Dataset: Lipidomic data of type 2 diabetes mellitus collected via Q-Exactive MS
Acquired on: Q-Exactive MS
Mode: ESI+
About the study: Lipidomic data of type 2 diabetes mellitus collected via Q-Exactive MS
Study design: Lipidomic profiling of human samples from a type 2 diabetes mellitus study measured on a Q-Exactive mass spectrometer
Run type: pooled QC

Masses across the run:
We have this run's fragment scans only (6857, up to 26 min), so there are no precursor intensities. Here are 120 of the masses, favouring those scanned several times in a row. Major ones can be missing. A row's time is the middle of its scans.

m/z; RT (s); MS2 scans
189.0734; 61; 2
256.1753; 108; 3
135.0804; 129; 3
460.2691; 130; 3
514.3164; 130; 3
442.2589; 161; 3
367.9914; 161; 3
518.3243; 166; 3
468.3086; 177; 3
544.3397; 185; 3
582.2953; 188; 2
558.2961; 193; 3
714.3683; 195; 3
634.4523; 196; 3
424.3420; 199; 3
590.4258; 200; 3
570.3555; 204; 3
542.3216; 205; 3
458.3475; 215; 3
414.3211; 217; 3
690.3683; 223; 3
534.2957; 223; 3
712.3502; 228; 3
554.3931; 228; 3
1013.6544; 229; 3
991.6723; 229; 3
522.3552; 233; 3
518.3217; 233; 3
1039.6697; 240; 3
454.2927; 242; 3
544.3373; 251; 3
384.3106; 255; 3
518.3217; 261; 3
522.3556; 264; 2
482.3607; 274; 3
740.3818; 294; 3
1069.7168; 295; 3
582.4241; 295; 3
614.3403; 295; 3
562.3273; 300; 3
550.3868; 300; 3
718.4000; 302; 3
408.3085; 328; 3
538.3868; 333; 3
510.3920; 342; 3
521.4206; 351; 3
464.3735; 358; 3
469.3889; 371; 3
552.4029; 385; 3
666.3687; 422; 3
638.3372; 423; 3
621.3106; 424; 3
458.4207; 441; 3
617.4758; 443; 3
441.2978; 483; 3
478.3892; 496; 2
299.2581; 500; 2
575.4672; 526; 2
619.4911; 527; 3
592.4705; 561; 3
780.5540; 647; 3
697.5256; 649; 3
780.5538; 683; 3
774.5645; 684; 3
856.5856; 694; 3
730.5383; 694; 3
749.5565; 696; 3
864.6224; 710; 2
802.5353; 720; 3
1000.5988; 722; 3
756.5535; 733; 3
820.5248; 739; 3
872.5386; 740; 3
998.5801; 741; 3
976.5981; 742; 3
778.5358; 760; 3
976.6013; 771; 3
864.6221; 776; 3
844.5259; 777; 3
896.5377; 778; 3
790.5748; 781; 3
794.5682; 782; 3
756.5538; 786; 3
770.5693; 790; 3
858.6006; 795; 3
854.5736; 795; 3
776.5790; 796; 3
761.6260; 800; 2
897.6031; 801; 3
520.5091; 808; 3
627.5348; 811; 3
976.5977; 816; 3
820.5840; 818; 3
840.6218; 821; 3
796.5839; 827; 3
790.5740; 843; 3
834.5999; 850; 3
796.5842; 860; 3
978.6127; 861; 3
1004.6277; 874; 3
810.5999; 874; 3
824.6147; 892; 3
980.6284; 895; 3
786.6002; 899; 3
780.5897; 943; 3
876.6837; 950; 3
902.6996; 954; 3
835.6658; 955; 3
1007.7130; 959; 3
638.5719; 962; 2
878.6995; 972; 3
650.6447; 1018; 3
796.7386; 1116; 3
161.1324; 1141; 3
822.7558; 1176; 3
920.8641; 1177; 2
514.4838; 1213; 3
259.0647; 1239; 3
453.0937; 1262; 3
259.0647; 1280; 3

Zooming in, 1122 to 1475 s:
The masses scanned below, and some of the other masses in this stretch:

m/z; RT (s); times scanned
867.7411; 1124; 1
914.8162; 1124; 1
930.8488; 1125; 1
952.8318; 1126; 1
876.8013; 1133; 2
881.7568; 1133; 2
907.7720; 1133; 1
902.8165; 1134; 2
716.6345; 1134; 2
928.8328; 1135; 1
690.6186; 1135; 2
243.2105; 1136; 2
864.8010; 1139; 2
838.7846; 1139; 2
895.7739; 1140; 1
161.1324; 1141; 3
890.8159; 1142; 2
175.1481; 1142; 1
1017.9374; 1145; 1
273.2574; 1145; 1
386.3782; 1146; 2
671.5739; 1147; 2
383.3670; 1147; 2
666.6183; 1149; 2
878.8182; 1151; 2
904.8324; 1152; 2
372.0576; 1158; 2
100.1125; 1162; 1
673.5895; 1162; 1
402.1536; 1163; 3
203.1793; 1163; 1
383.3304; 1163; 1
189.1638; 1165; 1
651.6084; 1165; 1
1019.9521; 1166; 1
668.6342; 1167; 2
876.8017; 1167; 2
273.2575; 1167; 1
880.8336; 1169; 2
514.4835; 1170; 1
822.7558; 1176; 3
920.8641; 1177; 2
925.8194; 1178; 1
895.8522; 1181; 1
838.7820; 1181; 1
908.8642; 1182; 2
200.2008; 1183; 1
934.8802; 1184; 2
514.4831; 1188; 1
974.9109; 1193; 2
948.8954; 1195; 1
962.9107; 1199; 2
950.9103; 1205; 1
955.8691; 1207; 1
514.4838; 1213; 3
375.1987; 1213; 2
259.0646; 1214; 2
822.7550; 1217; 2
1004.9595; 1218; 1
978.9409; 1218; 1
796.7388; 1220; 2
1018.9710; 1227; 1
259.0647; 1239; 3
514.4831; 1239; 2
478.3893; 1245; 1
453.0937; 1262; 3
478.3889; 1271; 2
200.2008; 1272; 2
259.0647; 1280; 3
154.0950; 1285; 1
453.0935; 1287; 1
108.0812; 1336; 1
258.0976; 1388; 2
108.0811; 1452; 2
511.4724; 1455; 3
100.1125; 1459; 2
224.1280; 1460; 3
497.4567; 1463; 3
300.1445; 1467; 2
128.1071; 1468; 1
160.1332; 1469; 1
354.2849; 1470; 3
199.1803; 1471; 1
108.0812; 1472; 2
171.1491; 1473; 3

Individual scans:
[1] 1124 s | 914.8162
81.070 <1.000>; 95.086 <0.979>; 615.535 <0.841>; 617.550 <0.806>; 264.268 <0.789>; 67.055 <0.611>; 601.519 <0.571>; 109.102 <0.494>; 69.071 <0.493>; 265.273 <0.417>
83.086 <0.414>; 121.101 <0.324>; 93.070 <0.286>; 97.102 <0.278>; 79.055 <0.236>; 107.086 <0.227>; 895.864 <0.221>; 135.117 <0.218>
Ion formula C58H108NO6+; adduct and structure open. Confidence 0.99.
Fragment ions: 67.055 C5H7+; 69.071 C5H9+; 79.055 C6H7+; 81.070 C6H9+; 83.086 C6H11+; 93.070 C7H9+; 95.086 C7H11+; 97.102 C7H13+; 107.086 C8H11+; 109.102 C8H13+; 121.101 C9H13+; 135.117 C10H15+; 601.519 C39H69O4+; 615.535 C40H71O4+; 617.550 C40H73O4+

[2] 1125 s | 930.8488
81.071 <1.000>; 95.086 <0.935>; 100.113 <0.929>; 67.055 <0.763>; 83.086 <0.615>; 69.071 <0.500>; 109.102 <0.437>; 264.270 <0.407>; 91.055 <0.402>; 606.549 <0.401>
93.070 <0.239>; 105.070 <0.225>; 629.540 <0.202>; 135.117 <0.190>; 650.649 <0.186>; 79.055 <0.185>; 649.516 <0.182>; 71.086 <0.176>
Ion formula C59H112NO6+; adduct and structure open. Confidence 0.97. Likely class: Glycerolipids.
Fragment ions: 67.055 C5H7+; 69.071 C5H9+; 71.086 C5H11+; 79.055 C6H7+; 81.071 C6H9+; 83.086 C6H11+; 91.055 C7H7+; 93.070 C7H9+; 95.086 C7H11+; 105.070 C8H9+; 109.102 C8H13+; 135.117 C10H15+; 264.270 C18H34N+; 606.549 C38H72NO4+; 629.540 C40H71NO4+•; 650.649 C42H84NO3+

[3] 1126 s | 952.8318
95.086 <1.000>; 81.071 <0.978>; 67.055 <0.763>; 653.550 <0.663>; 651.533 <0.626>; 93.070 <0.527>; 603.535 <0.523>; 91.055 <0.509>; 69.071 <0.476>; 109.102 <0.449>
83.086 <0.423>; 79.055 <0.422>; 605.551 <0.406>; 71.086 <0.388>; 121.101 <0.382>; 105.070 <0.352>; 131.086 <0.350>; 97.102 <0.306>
Ion formula C59H111NNaO6+; adduct and structure open. Another ion of the same compound would help confirm this. Confidence 0.95.
Fragment ions: 67.055 C5H7+; 69.071 C5H9+; 71.086 C5H11+; 79.055 C6H7+; 81.071 C6H9+; 83.086 C6H11+; 91.055 C7H7+; 93.070 C7H9+; 95.086 C7H11+; 97.102 C7H13+; 105.070 C8H9+; 109.102 C8H13+; 121.101 C9H13+; 131.086 C10H11+; 651.533 C41H72NaO4+; 653.550 C41H74NaO4+

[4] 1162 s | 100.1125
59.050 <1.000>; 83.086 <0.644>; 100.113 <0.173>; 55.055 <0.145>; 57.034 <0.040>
Ion formula C6H14N+; adduct and structure open. Much of the strong signal is not assigned to this ion.

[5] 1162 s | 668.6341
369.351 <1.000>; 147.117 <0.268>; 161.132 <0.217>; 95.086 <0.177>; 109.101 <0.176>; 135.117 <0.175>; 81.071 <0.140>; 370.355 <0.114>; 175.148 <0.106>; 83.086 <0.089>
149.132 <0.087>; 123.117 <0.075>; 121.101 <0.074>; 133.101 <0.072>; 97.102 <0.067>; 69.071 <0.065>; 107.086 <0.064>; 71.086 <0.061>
Lipid: CE 18:1 (C45H78O2, [M+NH4]+). The chain is known only by its carbons and double bonds.
Fragment ions: 69.071 C5H9+; 71.086 C5H11+; 81.071 C6H9+; 83.086 C6H11+; 95.086 C7H11+; 97.102 C7H13+; 107.086 C8H11+; 109.101 C8H13+; 121.101 C9H13+; 123.117 C9H15+; 133.101 C10H13+; 135.117 C10H15+; 147.117 C11H15+; 149.132 C11H17+; 161.132 C12H17+; 175.148 C13H19+

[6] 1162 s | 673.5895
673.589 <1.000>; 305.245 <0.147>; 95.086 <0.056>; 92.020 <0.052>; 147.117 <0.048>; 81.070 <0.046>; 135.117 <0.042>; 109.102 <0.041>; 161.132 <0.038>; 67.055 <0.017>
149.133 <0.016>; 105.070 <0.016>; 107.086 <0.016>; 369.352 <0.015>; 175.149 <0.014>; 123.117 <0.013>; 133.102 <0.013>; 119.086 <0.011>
Elutes with scan 5, and together they fit one molecule, C45H78O2, as [M+NH4]+ there and [M+Na]+ here. The ion is then C45H78NaO2+.
Fragment ions: 67.055 C5H7+; 81.070 C6H9+; 95.086 C7H11+; 105.070 C8H9+; 107.086 C8H11+; 109.102 C8H13+; 119.086 C9H11+; 123.117 C9H15+; 133.102 C10H13+; 135.117 C10H15+; 147.117 C11H15+; 149.133 C11H17+; 161.132 C12H17+; 175.149 C13H19+; 369.352 C27H45+; 673.589 C45H78NaO2+ (precursor)

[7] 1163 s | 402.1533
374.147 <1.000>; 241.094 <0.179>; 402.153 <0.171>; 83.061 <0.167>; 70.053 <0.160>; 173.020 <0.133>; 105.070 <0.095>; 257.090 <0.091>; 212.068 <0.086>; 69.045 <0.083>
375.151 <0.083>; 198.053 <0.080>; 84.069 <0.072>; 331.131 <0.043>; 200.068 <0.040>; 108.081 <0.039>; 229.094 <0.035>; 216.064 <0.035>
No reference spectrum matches. Formula candidates: C15H22ClN9NaO+ 0.33. Low-mass fragments fit 105.070 C8H9+, 83.061 C4H7N2+, 69.045 C3H5N2+.

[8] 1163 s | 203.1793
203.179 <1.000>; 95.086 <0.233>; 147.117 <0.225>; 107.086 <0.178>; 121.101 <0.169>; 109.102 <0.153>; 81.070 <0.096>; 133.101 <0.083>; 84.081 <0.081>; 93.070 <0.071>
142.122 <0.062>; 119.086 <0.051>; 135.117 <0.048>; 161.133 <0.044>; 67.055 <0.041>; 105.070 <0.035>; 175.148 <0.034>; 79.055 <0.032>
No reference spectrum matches. Formula: undetermined. Precursor loses C2H4 to 175.148, C3H6 to 161.133, C4H8 to 147.117, C5H8 to 135.117. Low-mass fragments fit 161.133 C12H17+, 147.117 C11H15+, 135.117 C10H15+, 133.101 C10H13+, 121.101 C9H13+, 119.086 C9H11+, 109.102 C8H13+, 107.086 C8H11+, 105.070 C8H9+, 95.086 C7H11+, 93.070 C7H9+, 81.070 C6H9+, 79.055 C6H7+, 67.055 C5H7+.

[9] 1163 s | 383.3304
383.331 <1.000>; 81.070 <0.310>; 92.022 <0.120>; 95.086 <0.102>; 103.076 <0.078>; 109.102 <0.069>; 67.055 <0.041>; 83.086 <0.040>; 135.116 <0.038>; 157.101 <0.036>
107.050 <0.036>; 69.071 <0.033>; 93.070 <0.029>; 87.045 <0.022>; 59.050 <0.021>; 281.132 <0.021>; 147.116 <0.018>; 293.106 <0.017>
Likely formula C27H42O ([M+H]+, ion C27H43O+). Confidence 0.72.
Fragment ions: 59.050 C3H7O+; 67.055 C5H7+; 69.071 C5H9+; 81.070 C6H9+; 83.086 C6H11+; 93.070 C7H9+; 95.086 C7H11+; 107.050 C7H7O+; 109.102 C8H13+; 135.116 C10H15+; 147.116 C11H15+; 157.101 C12H13+; 383.331 C27H43O+ (precursor)
Candidates for C27H42O [M+H]+, with the chance of each: 3,5-cholestadien-7-one, CC(C)CCCC(C)C1CCC2C3C(=O)C=C4C=CCCC4(C)C3CCC12C, p=0.38; CC(C)CCCC(C)C1CCC2C3=CC=C4CC(=O)CCC4(C)C3CCC21C, p=0.13; CC(C)CCCC(C)C1CCC2C3C(C=O)=C4C=CCCC4(C)C3CCC12C, p=0.06; CC(C)CCCC(C)C1CCC2C3CC(=O)C4=CC=CCC4(C)C3CCC12C, p=0.03; other, p=0.40

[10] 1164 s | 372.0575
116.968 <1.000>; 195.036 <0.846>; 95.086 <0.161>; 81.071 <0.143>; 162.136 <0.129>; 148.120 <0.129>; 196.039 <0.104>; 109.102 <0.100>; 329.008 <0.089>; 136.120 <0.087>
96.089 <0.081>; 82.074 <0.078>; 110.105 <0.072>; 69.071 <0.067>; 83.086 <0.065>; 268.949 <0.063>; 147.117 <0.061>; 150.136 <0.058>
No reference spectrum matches. Formula candidates: C16H16FKN3O2S+ 0.59. If right, neutral C16H16FN3O2S, [M+K]+. Under C16H16FKN3O2S+: assigned product ions: 147.117 C11H15+, 109.102 C8H13+, 95.086 C7H11+, 83.086 C6H11+, 81.071 C6H9+, 69.071 C5H9+.

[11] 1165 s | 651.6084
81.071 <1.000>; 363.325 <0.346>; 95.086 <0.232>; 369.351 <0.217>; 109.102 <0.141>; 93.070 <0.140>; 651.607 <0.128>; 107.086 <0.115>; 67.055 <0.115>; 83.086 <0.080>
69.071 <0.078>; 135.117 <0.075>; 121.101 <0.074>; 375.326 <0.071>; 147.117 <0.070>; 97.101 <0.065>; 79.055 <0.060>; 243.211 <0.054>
Appears at about the same time as scan 5, and together they fit one molecule, C45H78O2, as [M+NH4]+ there and [M+H]+ here. A weak lead: CE 18:1, C45H78O2, [M+H]+. Confidence 0.58.
Fragment ions: 67.055 C5H7+; 69.071 C5H9+; 79.055 C6H7+; 81.071 C6H9+; 83.086 C6H11+; 93.070 C7H9+; 95.086 C7H11+; 97.101 C7H13+; 107.086 C8H11+; 109.102 C8H13+; 121.101 C9H13+; 135.117 C10H15+; 147.117 C11H15+; 243.211 C18H27+; 375.326 C25H43O2+; 651.607 C45H79O2+ (precursor)

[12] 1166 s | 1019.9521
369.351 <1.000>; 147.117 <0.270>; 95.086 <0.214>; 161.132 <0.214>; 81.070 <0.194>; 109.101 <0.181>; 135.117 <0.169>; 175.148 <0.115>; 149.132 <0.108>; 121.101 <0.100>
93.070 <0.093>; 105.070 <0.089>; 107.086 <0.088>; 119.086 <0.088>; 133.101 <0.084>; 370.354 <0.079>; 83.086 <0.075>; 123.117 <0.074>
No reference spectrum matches. Formula: undetermined. Low-mass fragments fit 135.117 C10H15+, 133.101 C10H13+, 123.117 C9H15+, 121.101 C9H13+, 119.086 C9H11+, 109.101 C8H13+, 107.086 C8H11+, 105.070 C8H9+, 95.086 C7H11+, 93.070 C7H9+, 83.086 C6H11+, 81.070 C6H9+.

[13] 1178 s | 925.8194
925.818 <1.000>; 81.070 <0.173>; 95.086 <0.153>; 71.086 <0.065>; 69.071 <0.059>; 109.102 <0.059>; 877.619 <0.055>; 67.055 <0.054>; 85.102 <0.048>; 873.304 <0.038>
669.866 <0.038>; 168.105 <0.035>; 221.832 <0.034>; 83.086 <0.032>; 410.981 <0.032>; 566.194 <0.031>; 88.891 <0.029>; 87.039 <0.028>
Tentative composition C58H110NaO6+.
Fragment ions: 67.055 C5H7+; 69.071 C5H9+; 71.086 C5H11+; 81.070 C6H9+; 83.086 C6H11+; 85.102 C6H13+; 95.086 C7H11+; 109.102 C8H13+; 925.818 C58H110NaO6+ (precursor)

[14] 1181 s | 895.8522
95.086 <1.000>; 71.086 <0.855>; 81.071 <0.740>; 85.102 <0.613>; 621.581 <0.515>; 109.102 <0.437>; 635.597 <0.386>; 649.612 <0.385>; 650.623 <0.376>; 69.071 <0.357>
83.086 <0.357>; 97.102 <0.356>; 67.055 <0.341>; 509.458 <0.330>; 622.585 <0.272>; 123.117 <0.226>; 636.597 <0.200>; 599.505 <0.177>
Tentative composition C56H112NO6+.

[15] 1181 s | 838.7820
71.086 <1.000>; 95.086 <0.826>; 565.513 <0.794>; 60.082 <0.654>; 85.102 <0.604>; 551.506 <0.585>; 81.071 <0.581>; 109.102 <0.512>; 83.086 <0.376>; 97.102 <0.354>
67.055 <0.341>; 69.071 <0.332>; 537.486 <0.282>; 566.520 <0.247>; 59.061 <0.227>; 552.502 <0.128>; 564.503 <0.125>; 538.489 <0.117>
Ion formula C52H104NO6+; adduct and structure open. Confidence 0.99. Likely class: Glycerolipids.
Fragment ions: 67.055 C5H7+; 69.071 C5H9+; 71.086 C5H11+; 81.071 C6H9+; 83.086 C6H11+; 85.102 C6H13+; 95.086 C7H11+; 97.102 C7H13+; 109.102 C8H13+; 551.506 C35H67O4+

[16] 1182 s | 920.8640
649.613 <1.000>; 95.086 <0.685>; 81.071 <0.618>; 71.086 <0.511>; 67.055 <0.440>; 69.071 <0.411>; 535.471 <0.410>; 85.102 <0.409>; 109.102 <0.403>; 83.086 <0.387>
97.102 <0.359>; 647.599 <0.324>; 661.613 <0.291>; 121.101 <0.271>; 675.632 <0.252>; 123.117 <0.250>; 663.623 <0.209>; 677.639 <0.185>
Level 3: TG 55:1 | C58H110O6 | [M+NH4]+. Only the total of carbons and double bonds is known.
Fragment ions: 67.055 C5H7+; 69.071 C5H9+; 71.086 C5H11+; 81.071 C6H9+; 83.086 C6H11+; 85.102 C6H13+; 95.086 C7H11+; 97.102 C7H13+; 109.102 C8H13+; 121.101 C9H13+; 123.117 C9H15+; 647.599 C42H79O4+; 649.613 C42H81O4+; 661.613 C43H81O4+; 675.632 C44H83O4+

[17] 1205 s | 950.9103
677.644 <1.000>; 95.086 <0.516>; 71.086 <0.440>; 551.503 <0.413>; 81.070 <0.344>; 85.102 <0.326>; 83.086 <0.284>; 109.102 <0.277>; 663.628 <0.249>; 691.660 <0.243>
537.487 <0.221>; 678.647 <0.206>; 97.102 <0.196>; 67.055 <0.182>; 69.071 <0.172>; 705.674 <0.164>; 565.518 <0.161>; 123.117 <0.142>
[M+NH4]+ of TG 57:0, C60H116O6 (rule-based lipid annotation).
Fragment ions: 67.055 C5H7+; 69.071 C5H9+; 71.086 C5H11+; 81.070 C6H9+; 83.086 C6H11+; 85.102 C6H13+; 95.086 C7H11+; 97.102 C7H13+; 109.102 C8H13+; 123.117 C9H15+; 691.660 C45H87O4+

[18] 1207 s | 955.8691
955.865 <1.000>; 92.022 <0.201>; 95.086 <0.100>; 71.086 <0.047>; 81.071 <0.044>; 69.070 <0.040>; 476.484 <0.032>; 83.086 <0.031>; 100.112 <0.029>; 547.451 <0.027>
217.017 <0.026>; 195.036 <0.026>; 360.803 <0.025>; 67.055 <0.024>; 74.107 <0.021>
Elutes with scan 17, and the two masses fit one molecule, C60H116O6, as [M+NH4]+ there and [M+Na]+ here. That would make the ion C60H116NaO6+.

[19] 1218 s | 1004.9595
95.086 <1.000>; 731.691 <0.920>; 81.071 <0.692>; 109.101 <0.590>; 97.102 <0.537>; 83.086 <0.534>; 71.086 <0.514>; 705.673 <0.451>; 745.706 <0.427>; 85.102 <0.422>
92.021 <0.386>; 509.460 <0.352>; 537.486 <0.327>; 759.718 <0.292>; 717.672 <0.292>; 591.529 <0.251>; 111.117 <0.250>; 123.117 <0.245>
Ion formula C64H126NO6+; adduct and structure open. Confidence 0.90. Likely class: Glycerolipids.
Fragment ions: 71.086 C5H11+; 81.071 C6H9+; 83.086 C6H11+; 85.102 C6H13+; 95.086 C7H11+; 97.102 C7H13+; 109.101 C8H13+; 111.117 C8H15+; 123.117 C9H15+; 509.460 C35H59NO+•; 731.691 C48H91O4+

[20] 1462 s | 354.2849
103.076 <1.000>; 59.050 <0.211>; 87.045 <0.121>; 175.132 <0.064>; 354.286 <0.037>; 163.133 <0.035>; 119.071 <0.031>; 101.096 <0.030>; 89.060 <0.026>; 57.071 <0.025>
Likely formula C17H36O6 ([M+NH4]+, ion C17H40NO6+). Confidence 0.95. Likely class: Organooxygen compounds.
Fragment ions: 59.050 C3H7O+; 87.045 C4H7O2+; 103.076 C5H11O2+; 354.286 C17H40NO6+ (precursor)
Candidates for C17H36O6 [M+NH4]+, with the chance of each: CCCCOCCOCCOCOCCOCCOCCCC, p=0.25; other, p=0.75

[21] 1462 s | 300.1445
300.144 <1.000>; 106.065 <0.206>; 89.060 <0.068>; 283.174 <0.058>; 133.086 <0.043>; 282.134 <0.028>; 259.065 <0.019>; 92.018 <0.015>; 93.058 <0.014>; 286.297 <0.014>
C14H22NO6+ fits the precursor's mass; [M+H]+ of C14H21NO6. Structure not assigned.
Fragment ions: 89.060 C4H9O2+; 106.065 C7H8N+ (loss of C7H14O6); 133.086 C6H13O3+ (loss of C8H9NO3); 282.134 C14H20NO5+ (loss of H2O); 300.144 C14H22NO6+ (precursor)

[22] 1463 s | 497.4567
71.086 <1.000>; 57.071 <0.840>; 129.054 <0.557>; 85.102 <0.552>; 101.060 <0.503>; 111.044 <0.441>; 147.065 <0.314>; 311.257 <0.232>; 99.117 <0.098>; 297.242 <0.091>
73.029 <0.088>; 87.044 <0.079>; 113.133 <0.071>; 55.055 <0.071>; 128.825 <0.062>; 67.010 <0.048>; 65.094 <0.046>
Ion formula C31H61O4+; adduct and structure open. Confidence 0.99. Likely class: Fatty Acyls.
Fragment ions: 55.055 C4H7+; 57.071 C4H9+; 71.086 C5H11+; 73.029 C3H5O2+; 85.102 C6H13+; 87.044 C4H7O2+; 99.117 C7H15+; 101.060 C5H9O2+; 111.044 C6H7O2+; 113.133 C8H17+; 129.054 C6H9O3+; 147.065 C6H11O4+

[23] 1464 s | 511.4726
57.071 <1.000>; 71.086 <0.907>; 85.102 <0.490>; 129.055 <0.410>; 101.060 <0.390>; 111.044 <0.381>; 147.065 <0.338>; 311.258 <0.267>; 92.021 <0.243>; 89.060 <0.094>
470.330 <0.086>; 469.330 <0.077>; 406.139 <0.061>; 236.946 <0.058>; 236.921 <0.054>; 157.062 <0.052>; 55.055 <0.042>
Ion formula C32H63O4+; adduct and structure open. Confidence 0.99. Likely class: Fatty Acyls.
Fragment ions: 55.055 C4H7+; 57.071 C4H9+; 71.086 C5H11+; 85.102 C6H13+; 101.060 C5H9O2+; 111.044 C6H7O2+; 129.055 C6H9O3+; 147.065 C6H11O4+; 311.258 C19H35O3+

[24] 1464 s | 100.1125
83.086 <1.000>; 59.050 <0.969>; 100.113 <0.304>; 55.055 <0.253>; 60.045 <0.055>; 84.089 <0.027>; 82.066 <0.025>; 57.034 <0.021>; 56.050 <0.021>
Ion formula C6H14N+; adduct and structure open. Confidence 0.97.
Fragment ions: 55.055 C4H7+ (loss of C2H7N); 83.086 C6H11+ (loss of NH3); 100.113 C6H14N+ (precursor)

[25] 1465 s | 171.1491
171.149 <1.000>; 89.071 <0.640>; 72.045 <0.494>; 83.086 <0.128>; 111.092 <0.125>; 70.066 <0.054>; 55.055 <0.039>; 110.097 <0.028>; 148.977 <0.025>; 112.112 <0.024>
Likely formula C9H18N2O ([M+H]+, ion C9H19N2O+). Confidence 0.92.
Fragment ions: 55.055 C4H7+ (loss of C5H12N2O); 70.066 C4H8N+ (loss of C5H11NO); 72.045 C3H6NO+ (loss of C6H13N); 83.086 C6H11+ (loss of C3H8N2O); 89.071 C3H9N2O+ (loss of C6H10); 110.097 C7H12N+ (loss of C2H7NO); 111.092 C6H11N2+ (loss of C3H8O); 171.149 C9H19N2O+ (precursor)
Candidates for C9H18N2O [M+H]+, with the chance of each: 3-Cyclohexyl-1,1-dimethylurea, CN(C)C(=O)NC1CCCCC1, p=0.28; other, p=0.72

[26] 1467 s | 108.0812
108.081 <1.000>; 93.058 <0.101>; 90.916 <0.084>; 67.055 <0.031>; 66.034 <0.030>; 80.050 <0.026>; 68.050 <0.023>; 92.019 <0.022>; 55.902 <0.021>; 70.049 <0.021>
Ion formula C7H10N+; adduct and structure open. Confidence 0.99.
Fragment ions: 66.034 C4H4N+ (loss of C3H6); 67.055 C5H7+ (loss of C2H3N); 68.050 C4H6N+ (loss of C3H4); 80.050 C5H6N+ (loss of C2H4); 93.058 C6H7N+•; 108.081 C7H10N+ (precursor)

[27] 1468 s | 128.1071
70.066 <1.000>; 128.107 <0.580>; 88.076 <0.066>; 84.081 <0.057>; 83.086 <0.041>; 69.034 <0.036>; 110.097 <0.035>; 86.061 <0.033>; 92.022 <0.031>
Ion formula C7H14NO+; adduct and structure open. Confidence 0.99.
Fragment ions: 70.066 C4H8N+ (loss of C3H6O); 83.086 C6H11+ (loss of CH3NO); 84.081 C5H10N+ (loss of C2H4O); 88.076 C4H10NO+ (loss of C3H4); 128.107 C7H14NO+ (precursor)

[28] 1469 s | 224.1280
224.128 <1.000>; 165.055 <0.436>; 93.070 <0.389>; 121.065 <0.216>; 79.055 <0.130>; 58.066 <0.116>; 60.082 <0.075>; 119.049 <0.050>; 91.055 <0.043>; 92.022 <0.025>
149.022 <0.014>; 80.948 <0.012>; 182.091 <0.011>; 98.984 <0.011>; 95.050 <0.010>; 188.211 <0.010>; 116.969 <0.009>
Ion formula C12H18NO3+; adduct and structure open. Confidence 1.00.
Fragment ions: 58.066 C3H8N+ (loss of C9H10O3); 60.082 C3H10N+ (loss of C9H8O3); 79.055 C6H7+ (loss of C6H11NO3); 91.055 C7H7+ (loss of C5H11NO3); 93.070 C7H9+ (loss of C5H9NO3); 119.049 C8H7O+ (loss of C4H11NO2); 121.065 C8H9O+ (loss of C4H9NO2); 165.055 C9H9O3+ (loss of C3H9N); 224.128 C12H18NO3+ (precursor)
Candidates for C12H18NO3 [M]+, with the chance of each: tyrosine betaine, C[N+](C)(C)C(Cc1ccc(O)cc1)C(=O)O, p=0.10; C[N+](C)(C)CC(OC(=O)O)c1ccccc1 (in silico), p=0.05; other, p=0.85

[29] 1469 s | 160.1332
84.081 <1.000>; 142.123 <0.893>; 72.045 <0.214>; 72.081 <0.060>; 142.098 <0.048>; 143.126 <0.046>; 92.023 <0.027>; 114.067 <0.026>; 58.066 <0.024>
Ion formula C8H18NO2+; adduct and structure open. Confidence 1.00.
Fragment ions: 72.045 C3H6NO+ (loss of C5H12O); 72.081 C4H10N+ (loss of C4H8O2); 84.081 C5H10N+ (loss of C3H8O2); 142.123 C8H16NO+ (loss of H2O)

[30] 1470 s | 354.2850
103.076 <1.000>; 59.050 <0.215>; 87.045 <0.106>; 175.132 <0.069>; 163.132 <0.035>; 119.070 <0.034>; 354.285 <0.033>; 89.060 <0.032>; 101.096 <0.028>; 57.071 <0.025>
Likely formula C17H36O6 ([M+NH4]+, ion C17H40NO6+). Confidence 0.95. Likely class: Organooxygen compounds.
Fragment ions: 59.050 C3H7O+; 87.045 C4H7O2+; 103.076 C5H11O2+; 354.285 C17H40NO6+ (precursor)
Candidates for C17H36O6 [M+NH4]+, with the chance of each: CCCCOCCOCCOCOCCOCCOCCCC, p=0.25; other, p=0.75

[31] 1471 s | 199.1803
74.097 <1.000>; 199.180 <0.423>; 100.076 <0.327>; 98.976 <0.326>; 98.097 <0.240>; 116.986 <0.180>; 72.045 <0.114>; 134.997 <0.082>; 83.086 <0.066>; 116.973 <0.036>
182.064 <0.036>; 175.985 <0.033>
Likely formula C11H22N2O ([M+H]+, ion C11H23N2O+). Confidence 0.97.
Fragment ions: 72.045 C3H6NO+ (loss of C8H17N); 74.097 C4H12N+ (loss of C7H11NO); 83.086 C6H11+ (loss of C5H12N2O); 98.097 C6H12N+ (loss of C5H11NO); 100.076 C5H10NO+ (loss of C6H13N); 199.180 C11H23N2O+ (precursor)
Candidates for C11H22N2O [M+H]+, with the chance of each: 3-cyclohexyl-1,1-diethylurea, CCN(CC)C(=O)NC1CCCCC1, p=0.14; other, p=0.86

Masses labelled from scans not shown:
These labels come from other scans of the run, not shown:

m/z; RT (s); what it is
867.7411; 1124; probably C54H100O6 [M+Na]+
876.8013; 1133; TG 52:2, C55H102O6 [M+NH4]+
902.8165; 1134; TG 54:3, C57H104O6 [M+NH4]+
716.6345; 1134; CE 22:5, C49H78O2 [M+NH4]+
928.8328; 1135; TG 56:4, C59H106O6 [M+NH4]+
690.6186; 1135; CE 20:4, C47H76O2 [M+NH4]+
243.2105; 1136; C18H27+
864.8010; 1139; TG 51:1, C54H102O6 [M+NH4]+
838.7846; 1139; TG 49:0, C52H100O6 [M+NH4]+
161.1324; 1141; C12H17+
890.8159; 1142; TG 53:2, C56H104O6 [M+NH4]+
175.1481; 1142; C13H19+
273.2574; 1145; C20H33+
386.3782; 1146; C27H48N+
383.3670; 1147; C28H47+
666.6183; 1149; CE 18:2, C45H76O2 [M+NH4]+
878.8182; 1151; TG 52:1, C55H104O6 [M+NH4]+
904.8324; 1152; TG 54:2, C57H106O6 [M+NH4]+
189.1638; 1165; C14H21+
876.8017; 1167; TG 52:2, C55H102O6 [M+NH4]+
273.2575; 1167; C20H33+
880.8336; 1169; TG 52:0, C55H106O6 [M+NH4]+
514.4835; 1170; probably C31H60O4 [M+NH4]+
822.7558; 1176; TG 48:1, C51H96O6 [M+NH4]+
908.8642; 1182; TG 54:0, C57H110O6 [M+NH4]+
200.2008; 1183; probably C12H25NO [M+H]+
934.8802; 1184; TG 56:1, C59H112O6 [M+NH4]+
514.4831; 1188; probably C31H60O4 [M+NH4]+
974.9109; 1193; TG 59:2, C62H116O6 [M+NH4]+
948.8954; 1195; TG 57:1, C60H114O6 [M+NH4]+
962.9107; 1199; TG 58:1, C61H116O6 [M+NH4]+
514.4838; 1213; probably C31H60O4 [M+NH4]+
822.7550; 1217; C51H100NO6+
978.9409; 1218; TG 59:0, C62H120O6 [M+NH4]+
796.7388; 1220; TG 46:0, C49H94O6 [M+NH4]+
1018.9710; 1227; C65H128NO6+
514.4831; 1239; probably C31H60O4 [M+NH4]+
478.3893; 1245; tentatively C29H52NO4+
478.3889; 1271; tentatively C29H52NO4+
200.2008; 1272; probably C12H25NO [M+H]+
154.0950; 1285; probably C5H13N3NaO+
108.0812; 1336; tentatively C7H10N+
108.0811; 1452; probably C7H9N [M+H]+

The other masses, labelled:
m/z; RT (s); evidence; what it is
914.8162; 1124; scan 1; C58H108NO6+
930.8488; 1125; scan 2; C59H112NO6+
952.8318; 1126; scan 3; probably C59H111NNaO6+
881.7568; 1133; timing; probably [M+Na]+ of the molecule that gives 876.8013 (TG 52:2)
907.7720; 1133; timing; probably [M+Na]+ of the molecule that gives 902.8165 (TG 54:3)
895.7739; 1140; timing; probably [M+Na]+ of the molecule that gives 890.8159 (TG 53:2)
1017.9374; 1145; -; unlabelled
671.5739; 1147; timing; probably [M+Na]+ of the molecule that gives 666.6183 (CE 18:2)
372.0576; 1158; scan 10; unlabelled
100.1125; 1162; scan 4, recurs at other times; probably C6H14N+ (the spectrum may be mixed) (perhaps background, or a peak's tail)
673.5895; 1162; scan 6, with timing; probably [M+Na]+ of the molecule that gives 668.6342 (CE 18:1)
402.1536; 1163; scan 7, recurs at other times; unlabelled (perhaps background, or a peak's tail)
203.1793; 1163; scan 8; unlabelled
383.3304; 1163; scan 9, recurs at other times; probably C27H42O [M+H]+ (perhaps background, or a peak's tail)
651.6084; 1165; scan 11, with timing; probably [M+H]+ of the molecule that gives 668.6342 (CE 18:1)
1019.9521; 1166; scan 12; unlabelled
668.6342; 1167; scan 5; CE 18:1, C45H78O2 [M+NH4]+
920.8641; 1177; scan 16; TG 55:1, C58H110O6 [M+NH4]+
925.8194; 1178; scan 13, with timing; probably [M+Na]+ of the molecule that gives 920.8641 (TG 55:1)
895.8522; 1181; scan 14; perhaps an isotope peak of C56H112NO6+
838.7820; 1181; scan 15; C52H104NO6+
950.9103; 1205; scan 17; TG 57:0, C60H116O6 [M+NH4]+
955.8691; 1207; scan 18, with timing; probably [M+Na]+ of the molecule that gives 950.9103 (TG 57:0)
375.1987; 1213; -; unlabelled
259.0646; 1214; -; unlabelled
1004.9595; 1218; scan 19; C64H126NO6+
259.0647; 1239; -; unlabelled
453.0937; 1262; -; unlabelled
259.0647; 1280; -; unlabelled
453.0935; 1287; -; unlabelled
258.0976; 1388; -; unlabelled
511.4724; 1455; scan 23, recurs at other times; C32H63O4+ (perhaps background, or a peak's tail)
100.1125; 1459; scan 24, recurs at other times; C6H14N+ (perhaps background, or a peak's tail)
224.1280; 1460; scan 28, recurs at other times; C12H18NO3+ (perhaps background, or a peak's tail)
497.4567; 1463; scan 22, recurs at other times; C31H61O4+ (perhaps background, or a peak's tail)
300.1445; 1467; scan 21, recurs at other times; probably C14H21NO6 [M+H]+ (perhaps background, or a peak's tail)
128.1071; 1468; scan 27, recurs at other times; C7H14NO+ (perhaps background, or a peak's tail)
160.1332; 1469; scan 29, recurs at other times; C8H18NO2+ (perhaps background, or a peak's tail)
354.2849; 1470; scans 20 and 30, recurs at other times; probably C17H36O6 [M+NH4]+ (perhaps background, or a peak's tail)
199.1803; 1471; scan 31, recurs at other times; probably C11H22N2O [M+H]+ (perhaps background, or a peak's tail)
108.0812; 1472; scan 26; C7H10N+
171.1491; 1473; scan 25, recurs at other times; probably C9H18N2O [M+H]+ (perhaps background, or a peak's tail)

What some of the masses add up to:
- At 1133 s, 2 masses probably come from one molecule, TG 52:2 (C55H102O6): 876.8013 [M+NH4]+ and 881.7568 [M+Na]+.
- At 1134 s, 2 masses probably come from one molecule, TG 54:3 (C57H104O6): 902.8165 [M+NH4]+ and 907.7720 [M+Na]+.
- At 1142 s, 2 masses probably come from one molecule, TG 53:2 (C56H104O6): 890.8159 [M+NH4]+ and 895.7739 [M+Na]+.
- At 1149 s, 2 masses probably come from one molecule, CE 18:2 (C45H76O2): 666.6183 [M+NH4]+ and 671.5739 [M+Na]+.
- At 1167 s, 3 masses probably come from one molecule, CE 18:1 (C45H78O2): 668.6342 [M+NH4]+, 651.6084 [M+H]+ and 673.5895 [M+Na]+.
- At 1177 s, 2 masses probably come from one molecule, TG 55:1 (C58H110O6): 920.8641 [M+NH4]+ and 925.8194 [M+Na]+.
- At 1205 s, 2 masses probably come from one molecule, TG 57:0 (C60H116O6): 950.9103 [M+NH4]+ and 955.8691 [M+Na]+.